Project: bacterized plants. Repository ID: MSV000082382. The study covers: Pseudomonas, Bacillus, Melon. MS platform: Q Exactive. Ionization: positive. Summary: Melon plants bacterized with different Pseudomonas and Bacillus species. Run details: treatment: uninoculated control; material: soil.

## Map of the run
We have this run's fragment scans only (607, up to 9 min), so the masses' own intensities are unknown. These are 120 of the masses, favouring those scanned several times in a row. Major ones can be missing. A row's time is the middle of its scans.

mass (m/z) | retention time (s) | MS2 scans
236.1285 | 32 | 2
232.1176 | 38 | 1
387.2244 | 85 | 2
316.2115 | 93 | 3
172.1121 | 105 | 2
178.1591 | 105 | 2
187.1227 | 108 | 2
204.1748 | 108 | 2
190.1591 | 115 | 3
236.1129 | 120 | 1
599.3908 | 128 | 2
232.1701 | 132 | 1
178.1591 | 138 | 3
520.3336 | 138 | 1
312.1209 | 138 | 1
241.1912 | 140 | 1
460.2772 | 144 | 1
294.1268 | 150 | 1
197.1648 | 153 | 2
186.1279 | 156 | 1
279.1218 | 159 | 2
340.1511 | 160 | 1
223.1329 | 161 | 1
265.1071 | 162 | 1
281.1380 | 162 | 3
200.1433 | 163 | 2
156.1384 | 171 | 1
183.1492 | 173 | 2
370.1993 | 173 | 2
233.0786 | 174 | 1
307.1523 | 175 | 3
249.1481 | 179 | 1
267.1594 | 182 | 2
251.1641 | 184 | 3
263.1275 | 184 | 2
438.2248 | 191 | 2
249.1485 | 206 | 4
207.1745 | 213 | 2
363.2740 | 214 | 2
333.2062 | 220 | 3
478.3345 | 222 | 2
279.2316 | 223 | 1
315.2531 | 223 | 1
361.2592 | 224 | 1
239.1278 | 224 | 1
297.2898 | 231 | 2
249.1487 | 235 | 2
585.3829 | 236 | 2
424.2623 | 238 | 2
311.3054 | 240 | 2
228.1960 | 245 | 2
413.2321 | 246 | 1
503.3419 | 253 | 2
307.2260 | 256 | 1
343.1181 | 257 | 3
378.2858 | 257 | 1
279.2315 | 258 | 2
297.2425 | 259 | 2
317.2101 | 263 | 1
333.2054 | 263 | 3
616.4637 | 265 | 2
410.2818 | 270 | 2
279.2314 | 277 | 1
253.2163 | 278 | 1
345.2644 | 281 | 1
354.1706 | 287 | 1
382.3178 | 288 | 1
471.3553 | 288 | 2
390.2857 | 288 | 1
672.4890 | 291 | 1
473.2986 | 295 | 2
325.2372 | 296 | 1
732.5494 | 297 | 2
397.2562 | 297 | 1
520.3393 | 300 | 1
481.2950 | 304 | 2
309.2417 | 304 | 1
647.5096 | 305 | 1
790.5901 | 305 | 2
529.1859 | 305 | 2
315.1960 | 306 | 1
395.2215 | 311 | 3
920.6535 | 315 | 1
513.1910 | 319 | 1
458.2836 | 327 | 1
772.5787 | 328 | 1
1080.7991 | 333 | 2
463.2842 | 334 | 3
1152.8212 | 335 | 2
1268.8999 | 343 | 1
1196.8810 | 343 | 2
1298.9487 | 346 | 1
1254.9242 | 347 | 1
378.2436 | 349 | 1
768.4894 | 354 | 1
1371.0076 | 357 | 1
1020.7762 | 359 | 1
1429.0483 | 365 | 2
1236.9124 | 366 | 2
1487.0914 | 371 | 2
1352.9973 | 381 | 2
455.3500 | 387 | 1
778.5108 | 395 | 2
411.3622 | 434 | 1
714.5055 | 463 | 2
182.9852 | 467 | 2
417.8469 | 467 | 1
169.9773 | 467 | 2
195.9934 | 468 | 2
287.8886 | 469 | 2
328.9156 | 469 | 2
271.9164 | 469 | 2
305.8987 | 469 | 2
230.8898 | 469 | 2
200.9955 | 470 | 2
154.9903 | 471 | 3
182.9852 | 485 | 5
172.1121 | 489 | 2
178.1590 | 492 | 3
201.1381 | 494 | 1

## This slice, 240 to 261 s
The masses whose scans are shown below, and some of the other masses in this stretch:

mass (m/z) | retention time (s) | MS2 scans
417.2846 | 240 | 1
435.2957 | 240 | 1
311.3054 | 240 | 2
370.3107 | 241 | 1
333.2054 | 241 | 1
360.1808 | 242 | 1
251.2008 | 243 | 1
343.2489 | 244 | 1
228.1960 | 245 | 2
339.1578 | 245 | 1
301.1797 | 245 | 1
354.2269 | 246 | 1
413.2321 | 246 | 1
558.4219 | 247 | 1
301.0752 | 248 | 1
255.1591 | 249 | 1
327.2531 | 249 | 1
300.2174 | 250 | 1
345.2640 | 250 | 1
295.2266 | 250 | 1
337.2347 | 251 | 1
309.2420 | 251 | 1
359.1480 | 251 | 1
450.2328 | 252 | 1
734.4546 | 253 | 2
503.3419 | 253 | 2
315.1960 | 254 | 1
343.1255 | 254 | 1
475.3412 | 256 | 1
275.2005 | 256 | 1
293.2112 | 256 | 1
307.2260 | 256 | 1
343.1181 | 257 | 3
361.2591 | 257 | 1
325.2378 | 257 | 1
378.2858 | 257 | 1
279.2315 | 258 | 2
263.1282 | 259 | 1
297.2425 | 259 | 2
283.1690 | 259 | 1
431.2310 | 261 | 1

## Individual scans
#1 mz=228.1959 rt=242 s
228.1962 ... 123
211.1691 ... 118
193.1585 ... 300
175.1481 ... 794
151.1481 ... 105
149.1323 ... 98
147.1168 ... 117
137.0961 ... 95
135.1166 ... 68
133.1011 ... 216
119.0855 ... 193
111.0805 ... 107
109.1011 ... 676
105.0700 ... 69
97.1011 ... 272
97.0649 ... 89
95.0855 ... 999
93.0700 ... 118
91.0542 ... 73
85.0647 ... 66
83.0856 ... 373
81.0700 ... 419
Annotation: Composition C13H26NO2+; not identified further. Likely class: Fatty Acyls.
Peak assignments:
  228.1962 precursor
  211.1691 C13H23O2+ loss of NH3
  193.1585 C13H21O+ loss of H2O + NH3
  175.1481 C13H19+ loss of 2 H2O + NH3
  151.1481 C11H19+ loss of C2H7NO2
  149.1323 C11H17+
  147.1168 C11H15+
  135.1166 C10H15+
  133.1011 C10H13+
  119.0855 C9H11+
  111.0805 C7H11O+
  109.1011 C8H13+
  105.0700 C8H9+
  97.1011 C7H13+
  97.0649 C6H9O+
  95.0855 C7H11+
  93.0700 C7H9+
  91.0542 C7H7+
  85.0647 C5H9O+
  83.0856 C6H11+
  81.0700 C6H9+

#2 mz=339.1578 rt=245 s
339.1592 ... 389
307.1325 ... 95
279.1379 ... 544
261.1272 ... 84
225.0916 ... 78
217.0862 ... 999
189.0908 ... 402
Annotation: Composition C21H23O4+; not identified further.
Peak assignments:
  339.1592 precursor
  307.1325 C20H19O3+ loss of CH4O
  279.1379 C19H19O2+ loss of C2H4O2
  261.1272 C19H17O+ loss of C2H6O3
  225.0916 C15H13O2+
  217.0862 C13H13O3+
  189.0908 C12H13O2+

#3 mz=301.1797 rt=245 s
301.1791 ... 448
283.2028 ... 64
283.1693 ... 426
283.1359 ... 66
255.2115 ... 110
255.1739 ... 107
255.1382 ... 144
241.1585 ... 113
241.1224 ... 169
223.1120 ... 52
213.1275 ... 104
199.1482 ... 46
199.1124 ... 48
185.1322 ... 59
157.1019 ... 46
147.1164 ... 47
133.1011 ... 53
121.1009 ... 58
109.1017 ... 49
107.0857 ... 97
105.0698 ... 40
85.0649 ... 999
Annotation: Composition C19H25O3+; not identified further.
Peak assignments:
  301.1791 precursor
  283.1693 C19H23O2+ loss of H2O
  255.1739 C18H23O+ loss of CH2O2
  255.1382 C17H19O2+ loss of C2H6O
  241.1585 C17H21O+ loss of C2H4O2
  241.1224 C16H17O2+ loss of C3H8O
  223.1120 C16H15O+
  213.1275 C15H17O+ loss of C4H8O2
  199.1482 C15H19+
  199.1124 C14H15O+
  185.1322 C14H17+
  157.1019 C12H13+
  147.1164 C11H15+
  133.1011 C10H13+
  121.1009 C9H13+
  109.1017 C8H13+
  107.0857 C8H11+
  105.0698 C8H9+
  85.0649 C5H9O+

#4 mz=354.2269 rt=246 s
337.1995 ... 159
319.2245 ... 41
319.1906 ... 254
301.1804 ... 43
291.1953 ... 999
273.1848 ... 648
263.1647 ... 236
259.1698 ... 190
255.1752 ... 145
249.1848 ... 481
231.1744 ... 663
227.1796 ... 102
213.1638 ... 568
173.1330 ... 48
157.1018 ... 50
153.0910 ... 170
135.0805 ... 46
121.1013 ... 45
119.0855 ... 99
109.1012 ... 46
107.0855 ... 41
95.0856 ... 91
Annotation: C19H32NO5+; most likely C19H28O5 as [M+NH4]+. No structure assigned.
Peak assignments:
  337.1995 C19H29O5+ loss of NH3
  319.1906 C19H27O4+ loss of H2O + NH3
  301.1804 C19H25O3+ loss of 2 H2O + NH3
  291.1953 C18H27O3+ loss of CH5NO2
  273.1848 C18H25O2+
  263.1647 C16H23O3+ loss of C3H9NO2
  259.1698 C17H23O2+
  255.1752 C18H23O+
  249.1848 C16H25O2+
  231.1744 C16H23O+
  227.1796 C17H23+
  213.1638 C16H21+
  173.1330 C13H17+
  157.1018 C12H13+
  153.0910 C9H13O2+
  135.0805 C9H11O+
  121.1013 C9H13+
  119.0855 C9H11+
  109.1012 C8H13+
  107.0855 C8H11+
  95.0856 C7H11+

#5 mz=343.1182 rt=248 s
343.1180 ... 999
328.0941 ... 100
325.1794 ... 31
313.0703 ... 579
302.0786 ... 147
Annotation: [M+H]+ of C19H18O6; probably 6-Demethoxytangeretin, COc1ccc(-c2cc(=O)c3c(OC)cc(OC)c(OC)c3o2)cc1 or a near isomer. Likely class: Flavonoids.
Peak assignments:
  343.1180 precursor
  328.0941 C18H16O6+•
  313.0703 C17H13O6+ loss of C2H6
  302.0786 C16H14O6+•
Ranked candidates for C19H18O6 [M+H]+:
  6-Demethoxytangeretin, COc1ccc(-c2cc(=O)c3c(OC)cc(OC)c(OC)c3o2)cc1, p=0.24
  Scutellarein tetramethyl ether, COc1ccc(-c2cc(=O)c3c(OC)c(OC)c(OC)cc3o2)cc1, p=0.08
  none of these, p=0.68

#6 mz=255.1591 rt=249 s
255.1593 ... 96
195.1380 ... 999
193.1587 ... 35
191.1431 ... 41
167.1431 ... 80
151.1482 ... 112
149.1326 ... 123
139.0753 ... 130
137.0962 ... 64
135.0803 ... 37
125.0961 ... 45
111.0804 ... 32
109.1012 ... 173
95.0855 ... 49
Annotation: Composition C14H23O4+; not identified further.
Peak assignments:
  255.1593 precursor
  195.1380 C12H19O2+ loss of C2H4O2
  191.1431 C13H19O+ loss of CH2O2 + H2O
  167.1431 C11H19O+ loss of C3H4O3
  151.1482 C11H19+
  149.1326 C11H17+
  139.0753 C8H11O2+
  137.0962 C9H13O+
  125.0961 C8H13O+
  109.1012 C8H13+
  95.0855 C7H11+

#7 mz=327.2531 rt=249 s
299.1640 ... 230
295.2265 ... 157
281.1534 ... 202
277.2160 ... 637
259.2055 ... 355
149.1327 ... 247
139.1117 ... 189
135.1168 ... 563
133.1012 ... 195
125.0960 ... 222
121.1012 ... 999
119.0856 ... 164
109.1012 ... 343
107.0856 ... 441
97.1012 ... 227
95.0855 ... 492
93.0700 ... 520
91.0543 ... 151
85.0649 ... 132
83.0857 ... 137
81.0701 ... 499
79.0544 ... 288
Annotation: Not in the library, but it fragments like FA 18:1;O2 offset by +12.0000 = +C. That gives C19H34O4 ([M+H]+). The link is tentative.
Peak assignments:
  149.1327 C11H17+
  139.1117 C9H15O+
  135.1168 C10H15+
  133.1012 C10H13+
  125.0960 C8H13O+
  121.1012 C9H13+
  119.0856 C9H11+
  109.1012 C8H13+
  107.0856 C8H11+
  97.1012 C7H13+
  95.0855 C7H11+
  93.0700 C7H9+
  91.0543 C7H7+
  85.0649 C5H9O+
  83.0857 C6H11+
  81.0701 C6H9+
  79.0544 C6H7+

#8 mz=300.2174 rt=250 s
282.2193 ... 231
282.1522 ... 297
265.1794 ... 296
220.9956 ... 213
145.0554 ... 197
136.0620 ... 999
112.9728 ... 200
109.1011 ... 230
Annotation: Neutral losses: H2O + NH3 to 265.1794. By mass alone: 109.1011 C8H13+. No confident formula. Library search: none.

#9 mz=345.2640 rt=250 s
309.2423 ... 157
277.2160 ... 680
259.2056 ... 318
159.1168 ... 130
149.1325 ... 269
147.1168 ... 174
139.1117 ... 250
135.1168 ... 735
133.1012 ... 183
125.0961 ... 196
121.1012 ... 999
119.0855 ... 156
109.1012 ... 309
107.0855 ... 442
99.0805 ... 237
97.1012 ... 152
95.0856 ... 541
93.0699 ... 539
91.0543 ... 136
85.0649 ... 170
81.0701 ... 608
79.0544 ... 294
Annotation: Tentatively the lipid FA 18:1;O3 methyl ester (C19H36O5, [M+H]+).
Peak assignments:
  309.2423 C19H33O3+ loss of 2 H2O
  277.2160 C18H29O2+
  259.2056 C18H27O+
  159.1168 C12H15+
  149.1325 C11H17+
  147.1168 C11H15+
  139.1117 C9H15O+
  135.1168 C10H15+
  133.1012 C10H13+
  125.0961 C8H13O+
  121.1012 C9H13+
  119.0855 C9H11+
  109.1012 C8H13+
  107.0855 C8H11+
  99.0805 C6H11O+
  97.1012 C7H13+
  95.0856 C7H11+
  93.0699 C7H9+
  91.0543 C7H7+
  85.0649 C5H9O+
  81.0701 C6H9+
  79.0544 C6H7+

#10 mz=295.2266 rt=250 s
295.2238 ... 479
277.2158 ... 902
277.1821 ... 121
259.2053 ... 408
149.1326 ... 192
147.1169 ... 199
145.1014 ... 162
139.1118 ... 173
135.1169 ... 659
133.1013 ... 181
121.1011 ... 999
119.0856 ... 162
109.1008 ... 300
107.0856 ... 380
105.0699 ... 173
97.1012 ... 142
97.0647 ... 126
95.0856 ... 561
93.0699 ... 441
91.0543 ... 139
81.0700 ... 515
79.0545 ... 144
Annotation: Composition C18H31O3+; not identified further.
Peak assignments:
  295.2238 precursor
  277.2158 C18H29O2+ loss of H2O
  259.2053 C18H27O+ loss of 2 H2O
  149.1326 C11H17+
  147.1169 C11H15+
  145.1014 C11H13+
  139.1118 C9H15O+
  135.1169 C10H15+
  133.1013 C10H13+
  121.1011 C9H13+
  119.0856 C9H11+
  109.1008 C8H13+
  107.0856 C8H11+
  105.0699 C8H9+
  97.1012 C7H13+
  97.0647 C6H9O+
  95.0856 C7H11+
  93.0699 C7H9+
  91.0543 C7H7+
  81.0700 C6H9+
  79.0545 C6H7+

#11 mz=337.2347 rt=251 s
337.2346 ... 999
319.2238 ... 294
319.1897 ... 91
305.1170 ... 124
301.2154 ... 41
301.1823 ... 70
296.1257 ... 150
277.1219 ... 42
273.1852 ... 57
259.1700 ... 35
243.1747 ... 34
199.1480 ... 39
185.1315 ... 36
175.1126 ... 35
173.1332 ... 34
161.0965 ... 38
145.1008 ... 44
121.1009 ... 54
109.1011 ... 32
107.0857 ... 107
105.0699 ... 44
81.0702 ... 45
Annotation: Tentative composition C18H34NaO4+.
Peak assignments:
  337.2346 precursor
  319.2238 C18H32NaO3+ loss of H2O
  199.1480 C15H19+
  185.1315 C14H17+
  175.1126 C12H15O+
  173.1332 C13H17+
  161.0965 C11H13O+
  145.1008 C11H13+
  121.1009 C9H13+
  109.1011 C8H13+
  107.0857 C8H11+
  105.0699 C8H9+
  81.0702 C6H9+

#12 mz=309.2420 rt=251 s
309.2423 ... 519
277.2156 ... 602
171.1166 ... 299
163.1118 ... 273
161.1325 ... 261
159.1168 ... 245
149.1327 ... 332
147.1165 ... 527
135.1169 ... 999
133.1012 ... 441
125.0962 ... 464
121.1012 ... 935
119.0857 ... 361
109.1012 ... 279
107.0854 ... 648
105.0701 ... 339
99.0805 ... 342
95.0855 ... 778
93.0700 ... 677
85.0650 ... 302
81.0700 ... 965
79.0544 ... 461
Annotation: Appears at about the same time as scan 9, and together they fit one molecule, C19H36O5, as [M+H]+ there and [M+H-2H2O]+ here. So this ion is probably C19H33O3+.
Peak assignments:
  309.2423 precursor
  277.2156 C18H29O2+ loss of CH4O
  163.1118 C11H15O+
  161.1325 C12H17+
  159.1168 C12H15+
  149.1327 C11H17+
  147.1165 C11H15+
  135.1169 C10H15+
  133.1012 C10H13+
  125.0962 C8H13O+
  121.1012 C9H13+
  119.0857 C9H11+
  109.1012 C8H13+
  107.0854 C8H11+
  105.0701 C8H9+
  99.0805 C6H11O+
  95.0855 C7H11+
  93.0700 C7H9+
  85.0650 C5H9O+
  81.0700 C6H9+
  79.0544 C6H7+

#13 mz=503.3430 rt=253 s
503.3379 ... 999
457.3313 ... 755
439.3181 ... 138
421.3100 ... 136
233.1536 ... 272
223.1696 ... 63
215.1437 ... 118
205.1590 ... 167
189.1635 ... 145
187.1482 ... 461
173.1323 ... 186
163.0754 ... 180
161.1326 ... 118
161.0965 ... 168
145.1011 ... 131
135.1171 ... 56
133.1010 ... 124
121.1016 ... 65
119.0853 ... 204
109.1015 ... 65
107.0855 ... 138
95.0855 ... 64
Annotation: By mass alone: 173.1323 C13H17+, 161.1326 C12H17+, 145.1011 C11H13+, 135.1171 C10H15+, 133.1010 C10H13+, 121.1016 C9H13+, 119.0853 C9H11+, 109.1015 C8H13+, 107.0855 C8H11+, 95.0855 C7H11+. No confident formula. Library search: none.

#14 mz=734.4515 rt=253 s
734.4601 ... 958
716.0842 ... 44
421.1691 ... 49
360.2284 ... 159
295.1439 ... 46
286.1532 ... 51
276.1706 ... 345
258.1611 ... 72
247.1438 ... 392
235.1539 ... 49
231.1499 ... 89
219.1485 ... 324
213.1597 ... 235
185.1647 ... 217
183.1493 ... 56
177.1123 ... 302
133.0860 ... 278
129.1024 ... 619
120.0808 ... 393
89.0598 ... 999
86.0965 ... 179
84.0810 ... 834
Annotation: By mass alone: 120.0808 C8H10N+, 89.0598 C4H9O2+, 86.0965 C5H12N+, 84.0810 C5H10N+. No confident formula. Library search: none.

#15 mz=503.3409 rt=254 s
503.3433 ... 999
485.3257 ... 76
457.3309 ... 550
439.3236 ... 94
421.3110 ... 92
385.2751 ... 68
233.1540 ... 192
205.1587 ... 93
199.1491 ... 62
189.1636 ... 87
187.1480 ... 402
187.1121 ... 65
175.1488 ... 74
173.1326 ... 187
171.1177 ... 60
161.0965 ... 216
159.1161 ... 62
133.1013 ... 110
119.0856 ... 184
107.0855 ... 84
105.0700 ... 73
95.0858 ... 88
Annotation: Neutral losses: CH2O2 + H2O to 439.3236. By mass alone: 173.1326 C13H17+, 171.1177 C13H15+, 159.1161 C12H15+, 133.1013 C10H13+, 119.0856 C9H11+, 107.0855 C8H11+, 105.0700 C8H9+, 95.0858 C7H11+. No confident formula. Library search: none.

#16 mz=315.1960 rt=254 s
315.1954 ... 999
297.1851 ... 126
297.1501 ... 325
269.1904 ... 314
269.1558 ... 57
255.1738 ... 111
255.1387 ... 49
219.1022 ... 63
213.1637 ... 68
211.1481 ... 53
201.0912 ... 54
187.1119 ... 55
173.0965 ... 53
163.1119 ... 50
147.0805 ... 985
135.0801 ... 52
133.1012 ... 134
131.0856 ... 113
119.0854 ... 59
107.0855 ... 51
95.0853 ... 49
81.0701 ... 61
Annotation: Composition C20H27O3+; not identified further.
Peak assignments:
  315.1954 precursor
  297.1851 C20H25O2+ loss of H2O
  269.1904 C19H25O+ loss of CH2O2
  255.1738 C18H23O+ loss of C2H4O2
  255.1387 C17H19O2+ loss of C3H8O
  219.1022 C13H15O3+ loss of C7H12
  213.1637 C16H21+
  211.1481 C16H19+
  201.0912 C13H13O2+
  187.1119 C13H15O+
  173.0965 C12H13O+
  163.1119 C11H15O+
  147.0805 C10H11O+
  135.0801 C9H11O+
  133.1012 C10H13+
  131.0856 C10H11+
  119.0854 C9H11+
  107.0855 C8H11+
  95.0853 C7H11+
  81.0701 C6H9+

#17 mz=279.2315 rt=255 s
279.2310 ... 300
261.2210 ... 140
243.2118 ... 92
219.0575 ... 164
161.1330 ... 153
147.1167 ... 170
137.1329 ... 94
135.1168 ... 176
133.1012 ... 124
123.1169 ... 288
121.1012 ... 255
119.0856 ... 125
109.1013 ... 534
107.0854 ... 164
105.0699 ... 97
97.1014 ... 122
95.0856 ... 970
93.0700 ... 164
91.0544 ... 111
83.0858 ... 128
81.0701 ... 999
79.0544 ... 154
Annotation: Level 3: C18H30O2 | [M+H]+ | FA 18:3 or isomer. (fatty acid).
Peak assignments:
  279.2310 precursor
  261.2210 C18H29O+ loss of H2O
  243.2118 C18H27+ loss of 2 H2O
  161.1330 C12H17+
  147.1167 C11H15+
  137.1329 C10H17+
  135.1168 C10H15+
  133.1012 C10H13+
  123.1169 C9H15+
  121.1012 C9H13+
  119.0856 C9H11+
  109.1013 C8H13+
  107.0854 C8H11+
  105.0699 C8H9+
  97.1014 C7H13+
  95.0856 C7H11+
  93.0700 C7H9+
  91.0544 C7H7+
  83.0858 C6H11+
  81.0701 C6H9+
  79.0544 C6H7+

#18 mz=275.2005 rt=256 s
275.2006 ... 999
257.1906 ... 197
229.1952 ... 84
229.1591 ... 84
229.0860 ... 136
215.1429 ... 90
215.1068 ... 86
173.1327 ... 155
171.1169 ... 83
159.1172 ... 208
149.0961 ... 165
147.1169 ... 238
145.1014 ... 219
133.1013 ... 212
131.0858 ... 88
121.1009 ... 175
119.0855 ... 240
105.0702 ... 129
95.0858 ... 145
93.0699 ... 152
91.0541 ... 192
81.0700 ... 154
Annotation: Composition C18H27O2+; not identified further. Likely class: Fatty Acyls.
Peak assignments:
  275.2006 precursor
  257.1906 C18H25O+ loss of H2O
  229.1952 C17H25+ loss of CH2O2
  229.1591 C16H21O+ loss of C2H6O
  215.1429 C15H19O+ loss of C3H8O
  173.1327 C13H17+
  171.1169 C13H15+
  159.1172 C12H15+
  149.0961 C10H13O+
  147.1169 C11H15+
  145.1014 C11H13+
  133.1013 C10H13+
  131.0858 C10H11+
  121.1009 C9H13+
  119.0855 C9H11+
  105.0702 C8H9+
  95.0858 C7H11+
  93.0699 C7H9+
  91.0541 C7H7+
  81.0700 C6H9+

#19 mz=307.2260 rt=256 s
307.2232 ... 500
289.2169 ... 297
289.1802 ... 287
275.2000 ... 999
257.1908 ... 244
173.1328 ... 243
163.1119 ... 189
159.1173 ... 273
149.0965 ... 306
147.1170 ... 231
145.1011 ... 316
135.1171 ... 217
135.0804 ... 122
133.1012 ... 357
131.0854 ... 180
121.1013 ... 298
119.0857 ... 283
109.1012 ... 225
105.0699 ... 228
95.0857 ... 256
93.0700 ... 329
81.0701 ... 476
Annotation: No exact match. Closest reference: 8-[3-oxo-2-[(E)-pent-2-enyl]cyclopenten-1-yl]octanoic acid, CCC=CCC1=C(CCCCCCCC(=O)O)CCC1=O ([M+H]+ 293.2111), shifted by +14.0157 (+CH2). Ion C19H31O3+, neutral C19H30O3. The formula is firmer than the structure.
Peak assignments:
  307.2232 precursor
  289.2169 C19H29O2+ loss of H2O
  275.2000 C18H27O2+ loss of CH4O
  257.1908 C18H25O+
  173.1328 C13H17+
  163.1119 C11H15O+
  159.1173 C12H15+
  149.0965 C10H13O+
  147.1170 C11H15+
  145.1011 C11H13+
  135.1171 C10H15+
  135.0804 C9H11O+
  133.1012 C10H13+
  131.0854 C10H11+
  121.1013 C9H13+
  119.0857 C9H11+
  109.1012 C8H13+
  105.0699 C8H9+
  95.0857 C7H11+
  93.0700 C7H9+
  81.0701 C6H9+

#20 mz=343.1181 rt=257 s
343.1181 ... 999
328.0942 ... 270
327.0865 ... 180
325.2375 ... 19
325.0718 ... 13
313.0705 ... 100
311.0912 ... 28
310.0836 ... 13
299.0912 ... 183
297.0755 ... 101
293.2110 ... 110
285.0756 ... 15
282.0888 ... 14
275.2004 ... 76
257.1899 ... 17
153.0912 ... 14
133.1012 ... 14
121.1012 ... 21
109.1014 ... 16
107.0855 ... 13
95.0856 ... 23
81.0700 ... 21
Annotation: C19H19O6+; most likely C19H18O6 as [M+H]+. No structure assigned. Likely class: Flavonoids.
Peak assignments:
  343.1181 precursor
  328.0942 C18H16O6+•
  327.0865 C18H15O6+ loss of CH4
  313.0705 C17H13O6+ loss of C2H6
  311.0912 C18H15O5+ loss of CH4O
  299.0912 C17H15O5+ loss of C2H4O
  297.0755 C17H13O5+ loss of C2H6O
  285.0756 C16H13O5+ loss of C3H6O
  153.0912 C9H13O2+
  133.1012 C10H13+
  121.1012 C9H13+
  109.1014 C8H13+
  107.0855 C8H11+
  95.0856 C7H11+
  81.0700 C6H9+

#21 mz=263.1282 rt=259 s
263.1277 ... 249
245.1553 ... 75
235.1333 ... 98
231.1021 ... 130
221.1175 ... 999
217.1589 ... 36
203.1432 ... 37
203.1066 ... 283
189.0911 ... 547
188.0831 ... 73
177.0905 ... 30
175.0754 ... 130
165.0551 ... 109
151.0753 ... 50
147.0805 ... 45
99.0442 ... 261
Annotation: Composition C15H19O4+; not identified further.
Peak assignments:
  263.1277 precursor
  235.1333 C14H19O3+ loss of CO
  231.1021 C14H15O3+ loss of CH4O
  221.1175 C13H17O3+ loss of C2H2O
  203.1066 C13H15O2+ loss of C2H4O2
  189.0911 C12H13O2+ loss of C3H6O2
  175.0754 C11H11O2+ loss of C4H8O2
  165.0551 C9H9O3+ loss of C6H10O
  151.0753 C9H11O2+
  147.0805 C10H11O+
  99.0442 C5H7O2+

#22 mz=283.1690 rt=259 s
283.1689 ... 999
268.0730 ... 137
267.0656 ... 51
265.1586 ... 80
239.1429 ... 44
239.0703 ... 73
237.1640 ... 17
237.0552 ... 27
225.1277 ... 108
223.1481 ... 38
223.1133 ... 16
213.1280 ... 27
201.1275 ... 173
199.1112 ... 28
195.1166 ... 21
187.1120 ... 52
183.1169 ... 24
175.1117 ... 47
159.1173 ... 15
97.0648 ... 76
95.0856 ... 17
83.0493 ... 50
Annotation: Composition C19H23O2+; not identified further.
Peak assignments:
  283.1689 precursor
  265.1586 C19H21O+ loss of H2O
  239.1429 C17H19O+ loss of C2H4O
  237.1640 C18H21+ loss of CH2O2
  225.1277 C16H17O+ loss of C3H6O
  223.1481 C17H19+ loss of C2H4O2
  213.1280 C15H17O+ loss of C4H6O
  201.1275 C14H17O+ loss of C5H6O
  199.1112 C14H15O+ loss of C5H8O
  195.1166 C15H15+ loss of C4H8O2
  187.1120 C13H15O+ loss of C6H8O
  183.1169 C14H15+
  175.1117 C12H15O+
  159.1173 C12H15+
  97.0648 C6H9O+
  95.0856 C7H11+
  83.0493 C5H7O+

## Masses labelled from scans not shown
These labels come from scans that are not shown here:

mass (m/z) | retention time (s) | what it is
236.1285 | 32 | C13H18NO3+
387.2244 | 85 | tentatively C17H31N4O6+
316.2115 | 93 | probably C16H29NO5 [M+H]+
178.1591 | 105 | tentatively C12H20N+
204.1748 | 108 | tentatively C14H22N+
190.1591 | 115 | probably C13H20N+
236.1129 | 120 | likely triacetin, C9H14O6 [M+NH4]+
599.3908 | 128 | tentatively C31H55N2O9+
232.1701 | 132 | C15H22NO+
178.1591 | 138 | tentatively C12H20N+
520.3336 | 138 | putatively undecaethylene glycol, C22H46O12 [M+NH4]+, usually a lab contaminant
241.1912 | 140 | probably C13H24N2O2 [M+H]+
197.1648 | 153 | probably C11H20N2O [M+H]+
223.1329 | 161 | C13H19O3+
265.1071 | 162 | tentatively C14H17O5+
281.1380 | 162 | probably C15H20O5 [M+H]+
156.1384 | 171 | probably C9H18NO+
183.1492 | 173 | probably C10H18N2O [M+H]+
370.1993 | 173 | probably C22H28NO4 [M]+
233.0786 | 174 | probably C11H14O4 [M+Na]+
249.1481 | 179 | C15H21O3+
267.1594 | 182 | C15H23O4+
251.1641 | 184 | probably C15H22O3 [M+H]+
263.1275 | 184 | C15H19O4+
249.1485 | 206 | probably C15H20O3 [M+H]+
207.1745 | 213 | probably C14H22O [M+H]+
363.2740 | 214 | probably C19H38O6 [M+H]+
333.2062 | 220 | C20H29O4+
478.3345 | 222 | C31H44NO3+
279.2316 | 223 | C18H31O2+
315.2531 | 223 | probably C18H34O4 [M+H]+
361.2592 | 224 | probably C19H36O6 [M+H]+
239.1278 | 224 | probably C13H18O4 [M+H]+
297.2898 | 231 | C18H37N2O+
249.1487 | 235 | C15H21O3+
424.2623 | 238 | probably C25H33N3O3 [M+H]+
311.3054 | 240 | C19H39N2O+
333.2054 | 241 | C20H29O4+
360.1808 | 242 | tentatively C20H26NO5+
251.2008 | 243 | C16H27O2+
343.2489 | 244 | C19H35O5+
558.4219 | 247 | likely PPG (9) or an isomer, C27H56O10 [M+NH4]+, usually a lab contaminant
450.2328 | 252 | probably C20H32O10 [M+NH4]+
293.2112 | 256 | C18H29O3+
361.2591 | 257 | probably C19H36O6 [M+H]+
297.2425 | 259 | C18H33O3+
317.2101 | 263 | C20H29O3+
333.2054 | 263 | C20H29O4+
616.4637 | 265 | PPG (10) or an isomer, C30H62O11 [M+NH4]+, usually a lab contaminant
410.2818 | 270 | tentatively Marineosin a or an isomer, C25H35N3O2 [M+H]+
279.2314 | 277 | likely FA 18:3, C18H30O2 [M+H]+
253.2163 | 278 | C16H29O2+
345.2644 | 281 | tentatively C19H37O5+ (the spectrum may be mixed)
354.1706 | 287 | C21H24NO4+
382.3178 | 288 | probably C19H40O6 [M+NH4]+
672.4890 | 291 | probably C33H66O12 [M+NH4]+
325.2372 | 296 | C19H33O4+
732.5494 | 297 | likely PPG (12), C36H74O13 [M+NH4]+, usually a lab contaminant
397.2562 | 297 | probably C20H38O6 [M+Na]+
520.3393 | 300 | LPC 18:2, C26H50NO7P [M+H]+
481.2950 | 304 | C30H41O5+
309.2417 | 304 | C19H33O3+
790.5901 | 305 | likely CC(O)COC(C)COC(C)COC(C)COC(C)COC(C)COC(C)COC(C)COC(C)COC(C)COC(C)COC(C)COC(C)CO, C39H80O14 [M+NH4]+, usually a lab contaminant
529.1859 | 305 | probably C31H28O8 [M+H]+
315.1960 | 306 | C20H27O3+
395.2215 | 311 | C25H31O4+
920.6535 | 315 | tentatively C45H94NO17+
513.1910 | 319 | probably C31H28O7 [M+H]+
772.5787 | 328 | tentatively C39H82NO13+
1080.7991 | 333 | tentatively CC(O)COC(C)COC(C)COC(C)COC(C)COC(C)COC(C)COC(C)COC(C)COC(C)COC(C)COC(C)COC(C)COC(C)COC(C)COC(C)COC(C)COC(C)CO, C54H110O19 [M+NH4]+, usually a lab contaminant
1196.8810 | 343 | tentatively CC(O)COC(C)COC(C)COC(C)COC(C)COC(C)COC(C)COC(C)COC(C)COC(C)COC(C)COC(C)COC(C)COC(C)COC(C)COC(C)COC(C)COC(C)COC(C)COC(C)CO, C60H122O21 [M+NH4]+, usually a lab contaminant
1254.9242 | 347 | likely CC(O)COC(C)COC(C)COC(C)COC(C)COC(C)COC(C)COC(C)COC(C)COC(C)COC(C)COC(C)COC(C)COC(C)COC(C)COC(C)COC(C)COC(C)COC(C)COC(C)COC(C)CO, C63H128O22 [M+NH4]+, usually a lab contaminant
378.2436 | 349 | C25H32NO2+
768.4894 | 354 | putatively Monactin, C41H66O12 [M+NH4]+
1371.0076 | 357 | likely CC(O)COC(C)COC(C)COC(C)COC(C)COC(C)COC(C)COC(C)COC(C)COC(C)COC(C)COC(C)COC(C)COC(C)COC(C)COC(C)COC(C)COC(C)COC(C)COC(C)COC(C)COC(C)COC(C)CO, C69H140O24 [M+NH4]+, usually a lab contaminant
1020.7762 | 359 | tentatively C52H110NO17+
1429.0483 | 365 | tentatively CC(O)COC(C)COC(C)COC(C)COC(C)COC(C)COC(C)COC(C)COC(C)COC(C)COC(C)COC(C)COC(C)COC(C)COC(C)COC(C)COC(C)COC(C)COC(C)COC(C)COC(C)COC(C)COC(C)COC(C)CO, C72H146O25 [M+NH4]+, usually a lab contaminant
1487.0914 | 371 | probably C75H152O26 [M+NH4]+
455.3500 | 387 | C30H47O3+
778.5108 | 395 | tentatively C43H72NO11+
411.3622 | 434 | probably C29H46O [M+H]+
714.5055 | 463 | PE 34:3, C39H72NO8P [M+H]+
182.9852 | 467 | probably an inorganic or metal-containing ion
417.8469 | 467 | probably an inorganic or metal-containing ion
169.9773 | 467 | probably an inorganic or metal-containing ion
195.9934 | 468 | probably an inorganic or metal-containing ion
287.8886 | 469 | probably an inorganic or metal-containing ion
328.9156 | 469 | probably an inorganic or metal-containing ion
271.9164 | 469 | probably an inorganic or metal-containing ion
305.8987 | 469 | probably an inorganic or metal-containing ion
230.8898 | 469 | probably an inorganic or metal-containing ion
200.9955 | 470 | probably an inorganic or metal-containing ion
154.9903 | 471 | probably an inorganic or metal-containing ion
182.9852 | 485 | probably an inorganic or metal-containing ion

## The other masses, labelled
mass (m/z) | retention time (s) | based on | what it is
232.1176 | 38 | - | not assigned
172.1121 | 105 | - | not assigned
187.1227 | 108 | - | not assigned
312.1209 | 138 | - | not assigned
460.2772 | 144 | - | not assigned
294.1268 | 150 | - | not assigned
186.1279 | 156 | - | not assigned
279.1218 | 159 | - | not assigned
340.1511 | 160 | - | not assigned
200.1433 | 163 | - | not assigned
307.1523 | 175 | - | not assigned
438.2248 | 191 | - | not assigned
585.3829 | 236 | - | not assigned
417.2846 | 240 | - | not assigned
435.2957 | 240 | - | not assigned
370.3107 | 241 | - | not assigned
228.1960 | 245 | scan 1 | C13H26NO2+
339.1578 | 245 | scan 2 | C21H23O4+
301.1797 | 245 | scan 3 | C19H25O3+
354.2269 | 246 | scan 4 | probably C19H28O5 [M+NH4]+
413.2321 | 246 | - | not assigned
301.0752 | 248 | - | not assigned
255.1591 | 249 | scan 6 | C14H23O4+
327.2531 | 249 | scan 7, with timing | probably [M+H-H2O]+ of the molecule that gives 345.2640 (tentatively FA 18:1;O3 methyl ester)
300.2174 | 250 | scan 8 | not assigned
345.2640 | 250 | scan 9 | tentatively FA 18:1;O3 methyl ester, C19H36O5 [M+H]+
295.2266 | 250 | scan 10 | C18H31O3+
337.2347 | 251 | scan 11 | tentatively C18H34NaO4+
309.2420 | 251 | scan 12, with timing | probably [M+H-2H2O]+ of the molecule that gives 345.2640 (tentatively FA 18:1;O3 methyl ester)
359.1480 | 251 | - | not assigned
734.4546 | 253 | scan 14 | not assigned
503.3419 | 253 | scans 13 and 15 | not assigned
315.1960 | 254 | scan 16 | C20H27O3+
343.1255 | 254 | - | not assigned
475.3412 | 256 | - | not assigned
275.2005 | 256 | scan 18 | C18H27O2+
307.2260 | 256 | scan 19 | probably C19H30O3 [M+H]+
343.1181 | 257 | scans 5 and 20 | likely 6-Demethoxytangeretin or an isomer, C19H18O6 [M+H]+
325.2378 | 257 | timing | probably [M+H-2H2O]+ of the molecule that gives 361.2591 (C19H36O6)
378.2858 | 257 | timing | probably [M+NH4]+ of the molecule that gives 361.2591 (C19H36O6)
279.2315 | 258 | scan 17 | tentatively FA 18:3 or an isomer, C18H30O2 [M+H]+
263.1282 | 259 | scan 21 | C15H19O4+
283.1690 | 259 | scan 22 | C19H23O2+
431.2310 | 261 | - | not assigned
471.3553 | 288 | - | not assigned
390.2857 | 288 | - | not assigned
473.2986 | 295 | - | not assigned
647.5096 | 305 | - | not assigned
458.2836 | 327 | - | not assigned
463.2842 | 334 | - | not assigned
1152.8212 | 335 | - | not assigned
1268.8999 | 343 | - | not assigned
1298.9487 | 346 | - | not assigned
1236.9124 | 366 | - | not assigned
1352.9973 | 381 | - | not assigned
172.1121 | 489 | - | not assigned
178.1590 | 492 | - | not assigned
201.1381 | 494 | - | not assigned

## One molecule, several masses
- At 250 s, 3 masses probably come from one molecule, tentatively FA 18:1;O3 methyl ester (C19H36O5): 345.2640 [M+H]+, 327.2531 [M+H-H2O]+ and 309.2420 [M+H-2H2O]+.
- At 257 s, 3 masses probably come from one molecule, C19H36O6: 361.2591 [M+H]+, 378.2858 [M+NH4]+ and 325.2378 [M+H-2H2O]+.